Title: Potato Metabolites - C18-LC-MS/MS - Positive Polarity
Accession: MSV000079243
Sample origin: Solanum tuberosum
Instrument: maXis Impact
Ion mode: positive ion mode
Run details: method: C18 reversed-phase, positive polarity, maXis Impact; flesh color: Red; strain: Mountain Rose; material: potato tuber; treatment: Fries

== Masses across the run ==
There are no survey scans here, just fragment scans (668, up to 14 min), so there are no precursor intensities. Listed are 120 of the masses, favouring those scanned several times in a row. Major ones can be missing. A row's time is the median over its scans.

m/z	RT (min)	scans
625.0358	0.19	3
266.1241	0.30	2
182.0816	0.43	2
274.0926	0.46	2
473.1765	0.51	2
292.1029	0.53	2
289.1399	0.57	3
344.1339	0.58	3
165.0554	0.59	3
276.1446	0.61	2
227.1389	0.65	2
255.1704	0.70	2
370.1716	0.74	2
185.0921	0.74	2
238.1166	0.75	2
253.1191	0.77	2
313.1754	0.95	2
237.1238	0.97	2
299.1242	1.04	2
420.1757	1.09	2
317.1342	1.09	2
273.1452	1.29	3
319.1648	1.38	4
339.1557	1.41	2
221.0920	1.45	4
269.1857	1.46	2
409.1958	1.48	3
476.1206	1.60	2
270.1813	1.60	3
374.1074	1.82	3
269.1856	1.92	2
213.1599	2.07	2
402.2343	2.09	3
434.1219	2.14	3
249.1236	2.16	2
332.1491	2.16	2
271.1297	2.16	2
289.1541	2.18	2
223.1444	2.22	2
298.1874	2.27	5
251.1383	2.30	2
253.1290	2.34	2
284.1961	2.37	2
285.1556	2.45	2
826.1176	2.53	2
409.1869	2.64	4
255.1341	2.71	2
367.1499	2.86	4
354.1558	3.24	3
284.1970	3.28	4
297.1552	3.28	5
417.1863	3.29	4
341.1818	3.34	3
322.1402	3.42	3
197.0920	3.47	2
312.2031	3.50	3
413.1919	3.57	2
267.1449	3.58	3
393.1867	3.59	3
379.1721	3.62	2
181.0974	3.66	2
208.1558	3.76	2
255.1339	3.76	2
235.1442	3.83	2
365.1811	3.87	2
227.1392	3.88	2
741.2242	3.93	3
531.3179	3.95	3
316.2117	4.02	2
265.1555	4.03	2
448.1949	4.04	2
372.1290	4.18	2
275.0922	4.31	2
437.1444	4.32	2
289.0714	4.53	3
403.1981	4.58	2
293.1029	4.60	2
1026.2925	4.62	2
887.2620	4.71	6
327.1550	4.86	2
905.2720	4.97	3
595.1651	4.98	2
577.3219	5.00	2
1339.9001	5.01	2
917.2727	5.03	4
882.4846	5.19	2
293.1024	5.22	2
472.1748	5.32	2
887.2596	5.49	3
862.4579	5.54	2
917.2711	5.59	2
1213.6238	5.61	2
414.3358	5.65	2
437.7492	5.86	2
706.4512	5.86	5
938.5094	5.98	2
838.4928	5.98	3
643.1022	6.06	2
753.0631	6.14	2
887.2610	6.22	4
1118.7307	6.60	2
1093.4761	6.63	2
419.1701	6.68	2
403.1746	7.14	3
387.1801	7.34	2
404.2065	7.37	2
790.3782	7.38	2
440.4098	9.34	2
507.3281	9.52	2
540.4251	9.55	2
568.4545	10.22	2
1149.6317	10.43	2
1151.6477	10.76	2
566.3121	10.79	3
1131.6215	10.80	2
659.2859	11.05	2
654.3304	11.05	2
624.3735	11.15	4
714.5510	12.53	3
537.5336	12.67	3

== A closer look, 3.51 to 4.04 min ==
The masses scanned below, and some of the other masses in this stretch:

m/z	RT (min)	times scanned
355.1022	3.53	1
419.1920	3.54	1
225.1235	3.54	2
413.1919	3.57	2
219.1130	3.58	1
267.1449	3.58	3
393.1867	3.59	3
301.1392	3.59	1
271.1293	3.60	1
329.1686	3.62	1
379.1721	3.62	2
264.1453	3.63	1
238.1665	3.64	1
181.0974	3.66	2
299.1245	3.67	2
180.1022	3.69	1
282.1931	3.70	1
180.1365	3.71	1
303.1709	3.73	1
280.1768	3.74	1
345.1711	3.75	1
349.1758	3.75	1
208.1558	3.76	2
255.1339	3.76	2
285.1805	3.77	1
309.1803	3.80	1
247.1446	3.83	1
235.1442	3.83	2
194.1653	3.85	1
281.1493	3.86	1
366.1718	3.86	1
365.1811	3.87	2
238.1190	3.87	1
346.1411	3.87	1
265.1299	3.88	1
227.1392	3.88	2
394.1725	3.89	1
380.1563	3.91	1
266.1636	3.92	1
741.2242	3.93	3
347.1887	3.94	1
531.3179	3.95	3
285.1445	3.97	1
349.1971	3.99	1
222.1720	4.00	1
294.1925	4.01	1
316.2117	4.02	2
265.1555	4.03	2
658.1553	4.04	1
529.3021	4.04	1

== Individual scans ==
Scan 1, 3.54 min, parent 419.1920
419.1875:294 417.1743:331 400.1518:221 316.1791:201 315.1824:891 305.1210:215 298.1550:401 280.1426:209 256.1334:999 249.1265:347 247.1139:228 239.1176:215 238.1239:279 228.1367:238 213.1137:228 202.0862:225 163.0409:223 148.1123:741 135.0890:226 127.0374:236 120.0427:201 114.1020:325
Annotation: Low-mass fragments fit 148.1123 C10H14N+. Candidate ion formulas, none certain: C20H27N4O6+ 0.21.

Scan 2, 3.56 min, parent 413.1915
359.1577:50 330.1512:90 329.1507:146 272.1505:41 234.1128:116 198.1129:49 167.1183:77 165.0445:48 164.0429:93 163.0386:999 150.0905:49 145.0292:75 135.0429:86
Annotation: Ion C19H29N2O8+, likely [M+H]+ of C19H28N2O8; structure open. Class: Cinnamic acids and derivatives.
Candidates for C19H28N2O8 [M+H]+, with the chance of each:
  0.18 O=C(C=Cc1ccc(O)c(O)c1)NCCCCNCC(=O)C(O)C(O)C(O)CO (in silico)
  0.82 not listed
Peak formulas, by exact mass:
  135.0429 C8H7O2+
  145.0292 C9H5O2+
  150.0905 C9H12NO+
  163.0386 C9H7O3+
  167.1183 C9H15N2O+
  198.1129 C10H16NO3+
  234.1128 C13H16NO3+ loss of C6H13NO5
  272.1505 C13H22NO5+ loss of C6H7NO3
  329.1507 C18H21N2O4+

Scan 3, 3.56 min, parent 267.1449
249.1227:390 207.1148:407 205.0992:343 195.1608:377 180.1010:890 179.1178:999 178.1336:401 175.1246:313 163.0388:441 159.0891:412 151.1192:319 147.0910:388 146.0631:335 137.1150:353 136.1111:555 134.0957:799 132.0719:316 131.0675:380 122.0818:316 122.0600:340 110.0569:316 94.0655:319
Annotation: Ion C12H19N4O3+, likely [M+H]+ of C12H18N4O3; structure open. A better scan would help confirm this.
Peak formulas, by exact mass:
  94.0655 C6H8N+ loss of C6H11N3O3
  122.0600 C7H8NO+ loss of C5H11N3O2
  122.0818 C4H12NO3+ loss of C8H7N3
  134.0957 C9H12N+ loss of C3H7N3O3
  136.1111 C9H14N+ loss of C3H5N3O3
  147.0910 C9H11N2+ loss of C3H8N2O3
  151.1192 C4H15N4O2+ loss of C8H4O
  163.0388 C9H7O3+ loss of C3H12N4
  178.1336 C10H16N3+ loss of C2H3NO3
  179.1178 C10H15N2O+ loss of C2H4N2O2
  180.1010 C10H14NO2+ loss of C2H5N3O
  195.1608 C10H19N4+ loss of C2O3

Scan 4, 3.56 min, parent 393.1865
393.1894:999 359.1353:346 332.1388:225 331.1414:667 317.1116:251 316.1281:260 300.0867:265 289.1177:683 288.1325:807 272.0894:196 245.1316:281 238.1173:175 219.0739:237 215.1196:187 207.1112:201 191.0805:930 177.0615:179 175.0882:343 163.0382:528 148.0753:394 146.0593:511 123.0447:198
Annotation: Low-mass fragments fit 123.0447 C7H7O2+.

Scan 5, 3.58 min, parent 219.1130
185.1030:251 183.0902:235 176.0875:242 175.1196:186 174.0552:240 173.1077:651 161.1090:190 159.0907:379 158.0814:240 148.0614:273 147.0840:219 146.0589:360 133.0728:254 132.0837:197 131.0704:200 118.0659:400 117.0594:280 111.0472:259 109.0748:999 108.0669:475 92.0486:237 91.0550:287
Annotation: Ion C12H15N2O2+, likely [M+H]+ of C12H14N2O2; structure open.
Peak formulas, by exact mass:
  91.0550 C7H7+ loss of C5H8N2O2
  92.0486 C6H6N+ loss of C6H9NO2
  108.0669 C6H8N2+•
  109.0748 C6H9N2+ loss of C6H6O2
  118.0659 C8H8N+ loss of C4H7NO2
  146.0589 C9H8NO+ loss of C3H7NO
  159.0907 C10H11N2+ loss of C2H4O2
  173.1077 C11H13N2+ loss of CH2O2
  174.0552 C10H8NO2+ loss of C2H7N
  183.0902 C12H11N2+ loss of 2 H2O

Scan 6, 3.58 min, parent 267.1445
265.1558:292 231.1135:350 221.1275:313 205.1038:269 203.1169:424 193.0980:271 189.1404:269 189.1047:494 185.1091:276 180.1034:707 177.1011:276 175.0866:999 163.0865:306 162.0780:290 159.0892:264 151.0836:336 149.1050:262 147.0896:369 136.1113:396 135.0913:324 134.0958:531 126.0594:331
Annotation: Low-mass fragments fit 135.0913 C8H11N2+, 134.0958 C9H12N+.

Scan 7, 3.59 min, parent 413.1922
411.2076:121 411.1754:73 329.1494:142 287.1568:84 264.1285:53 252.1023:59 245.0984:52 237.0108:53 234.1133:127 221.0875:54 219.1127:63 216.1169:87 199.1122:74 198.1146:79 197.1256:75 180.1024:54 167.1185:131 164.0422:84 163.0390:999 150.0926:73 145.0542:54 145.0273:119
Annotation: Ion C19H29N2O8+, likely [M+H]+ of C19H28N2O8; structure open. Class: Cinnamic acids and derivatives. A better scan would help confirm this.
Candidates for C19H28N2O8 [M+H]+, with the chance of each:
  0.15 O=C(C=Cc1ccc(O)c(O)c1)NCCCCNCC(=O)C(O)C(O)C(O)CO (in silico)
  0.85 not listed
Peak formulas, by exact mass:
  145.0273 C9H5O2+
  163.0390 C9H7O3+
  167.1185 C9H15N2O+
  180.1024 C10H14NO2+
  199.1122 C14H15O+
  219.1127 C12H15N2O2+ loss of C7H14O6
  234.1133 C13H16NO3+ loss of C6H13NO5
  245.0984 C6H17N2O8+ loss of C13H12
  252.1023 C16H14NO2+
  329.1494 C18H21N2O4+

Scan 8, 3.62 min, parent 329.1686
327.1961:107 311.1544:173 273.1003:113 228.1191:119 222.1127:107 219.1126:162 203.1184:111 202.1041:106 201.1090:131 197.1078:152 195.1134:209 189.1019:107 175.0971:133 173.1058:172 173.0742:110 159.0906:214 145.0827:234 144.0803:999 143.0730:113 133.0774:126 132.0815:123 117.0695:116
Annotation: Low-mass fragments fit 144.0803 C10H10N+, 132.0815 C9H10N+, 117.0695 C9H9+.

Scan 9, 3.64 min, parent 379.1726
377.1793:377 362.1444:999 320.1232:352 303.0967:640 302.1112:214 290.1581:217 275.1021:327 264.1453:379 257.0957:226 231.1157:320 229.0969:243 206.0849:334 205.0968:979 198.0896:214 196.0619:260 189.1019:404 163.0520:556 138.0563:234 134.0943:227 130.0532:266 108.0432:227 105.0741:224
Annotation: Precursor loses NH3 to 362.1444. Candidate ion formulas, none certain: C19H24N4NaO3+ 0.12.

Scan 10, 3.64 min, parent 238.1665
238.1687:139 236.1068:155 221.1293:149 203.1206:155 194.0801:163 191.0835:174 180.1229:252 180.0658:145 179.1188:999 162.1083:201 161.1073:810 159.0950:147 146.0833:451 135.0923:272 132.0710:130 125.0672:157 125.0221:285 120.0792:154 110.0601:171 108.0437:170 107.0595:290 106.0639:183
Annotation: Ion formula probably C11H20N5O+.
Candidates for C11H19N5O [M+H]+, with the chance of each:
  0.43 Argvalin, CC(C)c1ncc(CCCN=C(N)N)[nH]c1=O
  0.57 not listed
Peak formulas, by exact mass:
  106.0639 C7H8N+ loss of C4H12N4O
  107.0595 C6H7N2+ loss of C5H13N3O
  108.0437 C6H6NO+ loss of C5H14N4
  110.0601 C6H8NO+ loss of C5H12N4
  135.0923 C8H11N2+ loss of C3H9N3O
  146.0833 C9H10N2+•
  161.1073 C10H13N2+ loss of CH7N3O
  179.1188 C10H15N2O+ loss of CH5N3
  238.1687 C11H20N5O+ (precursor)

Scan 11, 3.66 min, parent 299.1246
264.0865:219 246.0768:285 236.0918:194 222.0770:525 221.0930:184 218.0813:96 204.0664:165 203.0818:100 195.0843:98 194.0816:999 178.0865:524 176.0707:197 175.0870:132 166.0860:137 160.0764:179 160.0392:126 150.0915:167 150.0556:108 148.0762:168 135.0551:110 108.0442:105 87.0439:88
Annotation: Ion formula probably C13H19N2O6+.
Peak formulas, by exact mass:
  87.0439 C4H7O2+
  108.0442 C6H6NO+ loss of C7H13NO5
  135.0551 C7H7N2O+ loss of C6H12O5
  148.0762 C9H10NO+ loss of C4H9NO5
  150.0556 C8H8NO2+ loss of C5H11NO4
  150.0915 C9H12NO+ loss of C4H7NO5
  160.0392 C9H6NO2+
  160.0764 C10H10NO+ loss of C3H9NO5
  166.0860 C9H12NO2+ loss of C4H7NO4
  175.0870 C10H11N2O+ loss of C3H8O5
  176.0707 C10H10NO2+ loss of C3H9NO4
  178.0865 C10H12NO2+ loss of C3H7NO4
  194.0816 C10H12NO3+ loss of C3H7NO3
  203.0818 C11H11N2O2+
  204.0664 C11H10NO3+
  218.0813 C12H12NO3+
  221.0930 C11H13N2O3+ loss of C2H6O3
  222.0770 C11H12NO4+ loss of C2H7NO2
  236.0918 C12H14NO4+ loss of CH5NO2
  246.0768 C13H12NO4+ loss of 2 H2O + NH3
  264.0865 C13H14NO5+ loss of H2O + NH3

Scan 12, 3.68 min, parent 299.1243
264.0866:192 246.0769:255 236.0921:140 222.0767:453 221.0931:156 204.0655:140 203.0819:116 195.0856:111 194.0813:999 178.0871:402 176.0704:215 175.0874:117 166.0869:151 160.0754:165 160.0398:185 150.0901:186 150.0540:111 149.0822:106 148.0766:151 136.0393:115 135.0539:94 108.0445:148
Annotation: Ion formula probably C13H19N2O6+.
Peak formulas, by exact mass:
  108.0445 C6H6NO+ loss of C7H13NO5
  136.0393 C7H6NO2+ loss of C6H13NO4
  148.0766 C9H10NO+ loss of C4H9NO5
  149.0822 C9H11NO+•
  150.0540 C8H8NO2+ loss of C5H11NO4
  150.0901 C9H12NO+ loss of C4H7NO5
  160.0398 C9H6NO2+
  160.0754 C10H10NO+ loss of C3H9NO5
  166.0869 C9H12NO2+ loss of C4H7NO4
  175.0874 C10H11N2O+ loss of C3H8O5
  176.0704 C10H10NO2+ loss of C3H9NO4
  178.0871 C10H12NO2+ loss of C3H7NO4
  194.0813 C10H12NO3+ loss of C3H7NO3
  203.0819 C11H11N2O2+
  204.0655 C11H10NO3+
  221.0931 C11H13N2O3+ loss of C2H6O3
  222.0767 C11H12NO4+ loss of C2H7NO2
  236.0921 C12H14NO4+ loss of CH5NO2
  246.0769 C13H12NO4+ loss of 2 H2O + NH3
  264.0866 C13H14NO5+ loss of H2O + NH3

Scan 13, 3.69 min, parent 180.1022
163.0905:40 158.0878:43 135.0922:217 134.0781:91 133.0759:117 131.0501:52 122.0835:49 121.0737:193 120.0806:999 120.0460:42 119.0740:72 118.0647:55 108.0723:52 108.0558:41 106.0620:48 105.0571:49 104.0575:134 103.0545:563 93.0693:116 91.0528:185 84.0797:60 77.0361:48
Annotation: Ion C10H14NO2+, likely [M+H]+ of C10H13NO2; structure open.
Peak formulas, by exact mass:
  84.0797 C5H10N+ loss of C5H4O2
  93.0693 C7H9+ loss of C3H5NO2
  103.0545 C8H7+ loss of C2H7NO2
  118.0647 C8H8N+ loss of C2H6O2
  120.0806 C8H10N+ loss of C2H4O2
  131.0501 C9H7O+

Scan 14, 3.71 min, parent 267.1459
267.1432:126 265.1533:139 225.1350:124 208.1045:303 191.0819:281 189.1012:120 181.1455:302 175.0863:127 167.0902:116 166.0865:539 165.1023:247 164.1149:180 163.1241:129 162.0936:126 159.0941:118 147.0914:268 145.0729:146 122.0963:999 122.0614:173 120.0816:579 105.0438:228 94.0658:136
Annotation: Ion C12H19N4O3+, likely [M+H]+ of C12H18N4O3; structure open.
Peak formulas, by exact mass:
  94.0658 C6H8N+ loss of C6H11N3O3
  105.0438 C6H5N2+ loss of C6H14N2O3
  120.0816 C8H10N+ loss of C4H9N3O3
  122.0963 C8H12N+ loss of C4H7N3O3
  147.0914 C9H11N2+ loss of C3H8N2O3
  165.1023 C9H13N2O+ loss of C3H6N2O2
  166.0865 C9H12NO2+ loss of C3H7N3O
  175.0863 C10H11N2O+ loss of C2H8N2O2
  181.1455 C9H17N4+ loss of C3H2O3
  189.1012 C11H13N2O+ loss of CH6N2O2
  191.0819 C10H11N2O2+ loss of C2H8N2O
  225.1350 C10H17N4O2+ loss of C2H2O
  267.1432 C12H19N4O3+ (precursor)

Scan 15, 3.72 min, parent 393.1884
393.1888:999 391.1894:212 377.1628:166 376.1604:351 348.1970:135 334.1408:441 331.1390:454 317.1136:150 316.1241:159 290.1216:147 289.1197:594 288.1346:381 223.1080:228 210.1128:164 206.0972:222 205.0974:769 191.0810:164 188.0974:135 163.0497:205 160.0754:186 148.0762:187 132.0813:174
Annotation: Precursor loses NH3 to 376.1604. Low-mass fragments fit 132.0813 C9H10N+.

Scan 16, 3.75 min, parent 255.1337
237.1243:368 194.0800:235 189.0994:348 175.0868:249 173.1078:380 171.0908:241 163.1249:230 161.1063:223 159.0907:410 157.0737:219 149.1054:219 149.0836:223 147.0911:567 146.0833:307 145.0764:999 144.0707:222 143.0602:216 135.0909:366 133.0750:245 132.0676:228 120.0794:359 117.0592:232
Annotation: Ion C12H19N2O4+, likely [M+H]+ of C12H18N2O4; structure open.
Peak formulas, by exact mass:
  132.0676 C8H8N2+•
  133.0750 C8H9N2+ loss of C4H10O4
  135.0909 C8H11N2+ loss of C4H8O4
  143.0602 C9H7N2+
  145.0764 C9H9N2+
  146.0833 C9H10N2+•
  147.0911 C9H11N2+ loss of C3H8O4
  149.0836 C9H11NO+•
  159.0907 C10H11N2+
  161.1063 C10H13N2+ loss of C2H6O4
  171.0908 C11H11N2+
  173.1078 C11H13N2+
  175.0868 C10H11N2O+
  194.0800 C10H12NO3+ loss of C2H7NO
  237.1243 C12H17N2O3+ loss of H2O

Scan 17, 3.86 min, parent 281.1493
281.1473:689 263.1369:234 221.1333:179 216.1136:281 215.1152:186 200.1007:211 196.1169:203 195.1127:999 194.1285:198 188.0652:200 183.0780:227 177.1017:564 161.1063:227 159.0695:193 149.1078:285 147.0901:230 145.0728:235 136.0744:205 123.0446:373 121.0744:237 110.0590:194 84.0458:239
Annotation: Ion formula probably C14H21N2O4+.
Peak formulas, by exact mass:
  110.0590 C6H8NO+ loss of C8H13NO3
  123.0446 C7H7O2+ loss of C7H14N2O2
  136.0744 C8H10NO+ loss of C6H11NO3
  149.1078 C9H13N2+ loss of C5H8O4
  161.1063 C10H13N2+ loss of C4H8O4
  177.1017 C10H13N2O+ loss of C4H8O3
  194.1285 C12H18O2+•
  195.1127 C10H15N2O2+ loss of C4H6O2
  263.1369 C14H19N2O3+ loss of H2O
  281.1473 C14H21N2O4+ (precursor)

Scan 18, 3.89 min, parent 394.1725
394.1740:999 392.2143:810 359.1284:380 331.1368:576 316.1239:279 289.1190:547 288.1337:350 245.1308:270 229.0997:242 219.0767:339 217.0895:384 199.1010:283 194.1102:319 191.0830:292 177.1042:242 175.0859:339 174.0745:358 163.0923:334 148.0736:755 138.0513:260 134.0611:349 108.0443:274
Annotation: Ion formula probably C17H24N5O6+. A better scan would help confirm this.
Peak formulas, by exact mass:
  108.0443 C6H6NO+
  134.0611 C8H8NO+
  175.0859 C10H11N2O+
  219.0767 C11H11N2O3+ loss of C6H13N3O3
  288.1337 C15H18N3O3+ loss of C2H6N2O3
  289.1190 C15H17N2O4+ loss of C2H7N3O2
  316.1239 C11H18N5O6+ loss of C6H6
  394.1740 C17H24N5O6+ (precursor)

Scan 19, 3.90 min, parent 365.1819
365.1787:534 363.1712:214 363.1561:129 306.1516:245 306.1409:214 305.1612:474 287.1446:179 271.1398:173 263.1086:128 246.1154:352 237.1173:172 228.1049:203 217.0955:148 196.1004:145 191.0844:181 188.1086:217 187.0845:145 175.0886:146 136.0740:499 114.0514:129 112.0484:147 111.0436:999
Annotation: Precursor loses C2H4O2 to 305.1612.

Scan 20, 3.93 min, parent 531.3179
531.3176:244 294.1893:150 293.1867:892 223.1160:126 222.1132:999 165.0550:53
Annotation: [M+H]+ of C28H42N4O6, probably Kukoamine A, O=C(CCc1ccc(O)c(O)c1)NCCCNCCCCNCCCNC(=O)CCc1ccc(O)c(O)c1. Class: Phenols.
Candidates for C28H42N4O6 [M+H]+, with the chance of each:
  0.80 Kukoamine A, O=C(CCc1ccc(O)c(O)c1)NCCCNCCCCNCCCNC(=O)CCc1ccc(O)c(O)c1
  0.14 Kukoamine B, NCCCN(CCCCNCCCNC(=O)CCc1ccc(O)c(O)c1)C(=O)CCc1ccc(O)c(O)c1
  0.06 not listed
Peak formulas, by exact mass:
  165.0550 C9H9O3+ (*C(=O)CCc1ccc(O)c(O)c1)
  222.1132 C12H16NO3+ (*CCCNC(=O)CCc1ccc(O)c(O)c1)
  293.1867 C16H25N2O3+ (*CCCCNCCCNC(=O)CCc1ccc(O)c(O)c1)
  531.3176 C28H43N4O6+ (precursor)

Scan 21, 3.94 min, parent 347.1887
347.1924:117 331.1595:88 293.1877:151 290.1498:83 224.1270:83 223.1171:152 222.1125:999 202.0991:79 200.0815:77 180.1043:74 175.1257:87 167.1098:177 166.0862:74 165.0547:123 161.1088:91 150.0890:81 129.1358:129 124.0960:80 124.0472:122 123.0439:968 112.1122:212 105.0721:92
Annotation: Low-mass fragments fit 112.1122 C7H14N+.

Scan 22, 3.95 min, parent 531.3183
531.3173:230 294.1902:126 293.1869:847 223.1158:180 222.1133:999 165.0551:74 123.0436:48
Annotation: [M+H]+ of C28H42N4O6, probably Kukoamine A, O=C(CCc1ccc(O)c(O)c1)NCCCNCCCCNCCCNC(=O)CCc1ccc(O)c(O)c1. Class: Phenols.
Candidates for C28H42N4O6 [M+H]+, with the chance of each:
  0.79 Kukoamine A, O=C(CCc1ccc(O)c(O)c1)NCCCNCCCCNCCCNC(=O)CCc1ccc(O)c(O)c1
  0.14 Kukoamine B, NCCCN(CCCCNCCCNC(=O)CCc1ccc(O)c(O)c1)C(=O)CCc1ccc(O)c(O)c1
  0.07 not listed
Peak formulas, by exact mass:
  123.0436 C7H7O2+ (*Cc1ccc(O)c(O)c1)
  165.0551 C9H9O3+ (*C(=O)CCc1ccc(O)c(O)c1)
  222.1133 C12H16NO3+ (*CCCNC(=O)CCc1ccc(O)c(O)c1)
  293.1869 C16H25N2O3+ (*CCCCNCCCNC(=O)CCc1ccc(O)c(O)c1)
  531.3173 C28H43N4O6+ (precursor)

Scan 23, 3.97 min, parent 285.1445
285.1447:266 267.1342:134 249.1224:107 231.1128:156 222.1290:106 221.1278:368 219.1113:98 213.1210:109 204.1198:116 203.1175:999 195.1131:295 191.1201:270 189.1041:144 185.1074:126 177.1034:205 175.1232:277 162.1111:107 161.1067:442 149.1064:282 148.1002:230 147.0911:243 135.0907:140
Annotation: Ion C13H21N2O5+, likely [M+H]+ of C13H20N2O5; structure open.
Peak formulas, by exact mass:
  135.0907 C8H11N2+ loss of C5H10O5
  147.0911 C9H11N2+ loss of C4H10O5
  148.1002 C9H12N2+•
  149.1064 C9H13N2+ loss of C4H8O5
  161.1067 C10H13N2+ loss of C3H8O5
  175.1232 C11H15N2+ loss of C2H6O5
  177.1034 C10H13N2O+ loss of C3H8O4
  185.1074 C12H13N2+
  195.1131 C10H15N2O2+ loss of C3H6O3
  203.1175 C12H15N2O+
  219.1113 C12H15N2O2+
  221.1278 C12H17N2O2+ loss of CH2O2 + H2O
  231.1128 C13H15N2O2+ loss of 3 H2O
  249.1224 C13H17N2O3+ loss of 2 H2O
  267.1342 C13H19N2O4+ loss of H2O
  285.1447 C13H21N2O5+ (precursor)

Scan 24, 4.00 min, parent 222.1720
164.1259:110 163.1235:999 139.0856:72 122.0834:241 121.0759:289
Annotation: Ion C11H20N5+, likely [M+H]+ of C11H19N5; structure open. Class: Diazines.
Peak formulas, by exact mass:
  121.0759 C7H9N2+ loss of C4H11N3
  122.0834 C7H10N2+•
  163.1235 C10H15N2+ loss of CH5N3

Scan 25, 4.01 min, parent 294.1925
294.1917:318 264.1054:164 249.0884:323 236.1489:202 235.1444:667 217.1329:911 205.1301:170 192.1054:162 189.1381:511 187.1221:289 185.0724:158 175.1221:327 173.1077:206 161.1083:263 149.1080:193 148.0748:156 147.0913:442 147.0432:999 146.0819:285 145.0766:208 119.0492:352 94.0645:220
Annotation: Composition C14H24N5O2+; not identified further. Possibly formed in the source.
Peak formulas, by exact mass:
  94.0645 C6H8N+
  119.0492 C8H7O+ loss of C6H17N5O
  145.0766 C9H9N2+ loss of C5H15N3O2
  147.0432 C9H7O2+ loss of C5H17N5
  147.0913 C9H11N2+ loss of C5H13N3O2
  148.0748 C9H10NO+ loss of C5H14N4O
  149.1080 C9H13N2+ loss of C5H11N3O2
  161.1083 C10H13N2+ loss of C4H11N3O2
  173.1077 C11H13N2+ loss of C3H11N3O2
  175.1221 C11H15N2+ loss of C3H9N3O2
  187.1221 C12H15N2+ loss of C2H9N3O2
  189.1381 C12H17N2+ loss of C2H7N3O2
  217.1329 C13H17N2O+ loss of CH7N3O
  235.1444 C13H19N2O2+ loss of CH5N3
  294.1917 C14H24N5O2+ (precursor)

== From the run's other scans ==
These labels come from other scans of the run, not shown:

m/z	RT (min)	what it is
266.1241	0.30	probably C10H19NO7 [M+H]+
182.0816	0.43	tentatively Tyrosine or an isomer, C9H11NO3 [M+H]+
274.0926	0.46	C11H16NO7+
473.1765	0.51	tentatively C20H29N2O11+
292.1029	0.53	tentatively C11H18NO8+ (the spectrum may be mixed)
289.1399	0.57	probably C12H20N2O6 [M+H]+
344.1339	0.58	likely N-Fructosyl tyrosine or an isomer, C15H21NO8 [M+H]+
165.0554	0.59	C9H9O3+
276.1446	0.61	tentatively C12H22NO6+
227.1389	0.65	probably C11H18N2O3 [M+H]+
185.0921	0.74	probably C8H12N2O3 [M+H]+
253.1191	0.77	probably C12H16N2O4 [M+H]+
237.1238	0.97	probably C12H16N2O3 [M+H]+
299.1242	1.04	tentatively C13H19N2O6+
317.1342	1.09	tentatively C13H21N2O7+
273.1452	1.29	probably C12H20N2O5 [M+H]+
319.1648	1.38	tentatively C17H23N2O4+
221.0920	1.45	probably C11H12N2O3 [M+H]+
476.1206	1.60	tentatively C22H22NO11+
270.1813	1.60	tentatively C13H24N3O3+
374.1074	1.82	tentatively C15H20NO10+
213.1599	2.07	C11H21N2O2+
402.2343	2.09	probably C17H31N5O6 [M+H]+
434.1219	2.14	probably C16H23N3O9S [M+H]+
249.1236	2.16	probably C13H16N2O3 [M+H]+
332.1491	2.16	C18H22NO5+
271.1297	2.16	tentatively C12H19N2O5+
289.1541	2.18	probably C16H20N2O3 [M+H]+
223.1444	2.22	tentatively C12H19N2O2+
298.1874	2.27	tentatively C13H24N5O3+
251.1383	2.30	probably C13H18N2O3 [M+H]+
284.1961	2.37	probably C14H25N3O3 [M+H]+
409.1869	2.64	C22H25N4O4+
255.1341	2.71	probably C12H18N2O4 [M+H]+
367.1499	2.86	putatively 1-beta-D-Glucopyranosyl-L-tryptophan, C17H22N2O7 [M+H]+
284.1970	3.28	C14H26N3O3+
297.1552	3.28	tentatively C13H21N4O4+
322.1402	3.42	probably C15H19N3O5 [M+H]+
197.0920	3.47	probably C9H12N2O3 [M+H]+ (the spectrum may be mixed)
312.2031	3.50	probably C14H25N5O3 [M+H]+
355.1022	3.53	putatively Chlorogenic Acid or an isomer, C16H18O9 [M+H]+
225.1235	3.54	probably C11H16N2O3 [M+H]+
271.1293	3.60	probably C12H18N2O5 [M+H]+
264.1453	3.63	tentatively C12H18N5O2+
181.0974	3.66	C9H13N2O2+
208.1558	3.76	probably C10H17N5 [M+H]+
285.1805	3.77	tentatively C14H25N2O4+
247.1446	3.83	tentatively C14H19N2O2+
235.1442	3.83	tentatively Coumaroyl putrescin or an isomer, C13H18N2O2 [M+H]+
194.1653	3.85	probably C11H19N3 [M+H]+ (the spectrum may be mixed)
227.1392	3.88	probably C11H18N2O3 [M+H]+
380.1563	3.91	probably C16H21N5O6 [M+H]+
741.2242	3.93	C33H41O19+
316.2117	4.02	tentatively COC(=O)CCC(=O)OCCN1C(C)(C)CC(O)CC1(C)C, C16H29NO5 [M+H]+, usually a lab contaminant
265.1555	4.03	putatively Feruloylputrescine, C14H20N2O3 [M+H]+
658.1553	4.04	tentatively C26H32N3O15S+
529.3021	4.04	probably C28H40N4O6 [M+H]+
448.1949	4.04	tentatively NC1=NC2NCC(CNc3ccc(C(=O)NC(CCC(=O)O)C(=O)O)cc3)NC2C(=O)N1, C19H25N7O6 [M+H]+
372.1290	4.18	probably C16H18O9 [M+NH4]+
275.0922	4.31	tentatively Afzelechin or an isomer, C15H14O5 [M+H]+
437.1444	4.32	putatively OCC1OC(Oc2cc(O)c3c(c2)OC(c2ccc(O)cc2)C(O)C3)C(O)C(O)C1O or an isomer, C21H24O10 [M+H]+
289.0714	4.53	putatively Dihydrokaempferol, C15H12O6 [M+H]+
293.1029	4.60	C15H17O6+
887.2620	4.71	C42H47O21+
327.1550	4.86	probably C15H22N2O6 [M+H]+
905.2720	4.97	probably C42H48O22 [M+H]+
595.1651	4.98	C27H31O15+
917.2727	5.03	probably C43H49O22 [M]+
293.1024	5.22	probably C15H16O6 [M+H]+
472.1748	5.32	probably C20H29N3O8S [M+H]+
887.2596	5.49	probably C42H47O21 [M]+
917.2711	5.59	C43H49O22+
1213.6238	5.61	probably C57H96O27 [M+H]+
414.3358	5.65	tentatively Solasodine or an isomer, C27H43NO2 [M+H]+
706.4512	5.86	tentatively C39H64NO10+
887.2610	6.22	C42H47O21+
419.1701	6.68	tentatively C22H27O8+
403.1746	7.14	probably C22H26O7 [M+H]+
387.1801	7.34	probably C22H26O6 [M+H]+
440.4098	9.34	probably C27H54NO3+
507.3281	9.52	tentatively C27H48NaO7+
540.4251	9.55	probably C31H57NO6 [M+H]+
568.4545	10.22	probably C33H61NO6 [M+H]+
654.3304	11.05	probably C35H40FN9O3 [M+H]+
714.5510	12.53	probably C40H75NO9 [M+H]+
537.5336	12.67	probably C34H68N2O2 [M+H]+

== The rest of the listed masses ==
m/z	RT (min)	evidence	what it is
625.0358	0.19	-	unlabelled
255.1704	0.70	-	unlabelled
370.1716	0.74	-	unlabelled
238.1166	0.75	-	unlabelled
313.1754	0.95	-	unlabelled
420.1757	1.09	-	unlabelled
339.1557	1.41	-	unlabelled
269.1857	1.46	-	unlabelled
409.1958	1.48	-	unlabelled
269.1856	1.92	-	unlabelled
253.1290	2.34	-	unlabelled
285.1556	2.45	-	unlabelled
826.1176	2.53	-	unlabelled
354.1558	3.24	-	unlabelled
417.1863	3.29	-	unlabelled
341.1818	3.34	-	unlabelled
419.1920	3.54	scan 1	unlabelled
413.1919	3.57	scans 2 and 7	probably C19H28N2O8 [M+H]+
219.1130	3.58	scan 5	probably C12H14N2O2 [M+H]+
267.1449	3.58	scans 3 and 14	probably C12H18N4O3 [M+H]+
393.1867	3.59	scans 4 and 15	unlabelled
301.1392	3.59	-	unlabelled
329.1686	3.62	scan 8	unlabelled
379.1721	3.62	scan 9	unlabelled
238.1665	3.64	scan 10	tentatively C11H20N5O+
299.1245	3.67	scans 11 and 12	tentatively C13H19N2O6+
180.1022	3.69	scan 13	probably C10H13NO2 [M+H]+
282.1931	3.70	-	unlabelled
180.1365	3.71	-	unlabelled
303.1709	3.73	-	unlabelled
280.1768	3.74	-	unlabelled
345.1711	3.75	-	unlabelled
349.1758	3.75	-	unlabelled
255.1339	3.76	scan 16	probably C12H18N2O4 [M+H]+
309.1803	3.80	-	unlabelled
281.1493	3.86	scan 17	tentatively C14H21N2O4+
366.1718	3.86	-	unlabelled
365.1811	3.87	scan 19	unlabelled
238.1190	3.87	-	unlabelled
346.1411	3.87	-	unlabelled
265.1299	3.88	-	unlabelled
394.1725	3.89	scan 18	tentatively C17H24N5O6+
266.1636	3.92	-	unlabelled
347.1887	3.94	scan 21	unlabelled
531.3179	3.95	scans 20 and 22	likely Kukoamine A, C28H42N4O6 [M+H]+
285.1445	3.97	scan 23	probably C13H20N2O5 [M+H]+
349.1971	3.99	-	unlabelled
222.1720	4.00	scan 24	probably C11H19N5 [M+H]+
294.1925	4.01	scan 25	C14H24N5O2+
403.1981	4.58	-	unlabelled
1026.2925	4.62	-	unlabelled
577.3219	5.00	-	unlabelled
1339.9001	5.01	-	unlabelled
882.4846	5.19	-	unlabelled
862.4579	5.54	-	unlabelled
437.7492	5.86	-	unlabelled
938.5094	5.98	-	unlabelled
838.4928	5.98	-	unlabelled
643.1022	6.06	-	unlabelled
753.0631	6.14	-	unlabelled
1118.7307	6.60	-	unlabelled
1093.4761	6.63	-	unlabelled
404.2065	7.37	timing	probably [M+NH4]+ of the molecule that gives 387.1801 (C22H26O6)
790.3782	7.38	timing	probably [2M+NH4]+ of the molecule that gives 387.1801 (C22H26O6)
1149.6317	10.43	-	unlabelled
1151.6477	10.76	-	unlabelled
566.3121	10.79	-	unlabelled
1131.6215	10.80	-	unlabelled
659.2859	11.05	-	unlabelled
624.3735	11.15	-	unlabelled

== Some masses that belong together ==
- At 7.34 min, 3 masses probably come from one molecule, C22H26O6: 387.1801 [M+H]+, 404.2065 [M+NH4]+ and 790.3782 [2M+NH4]+.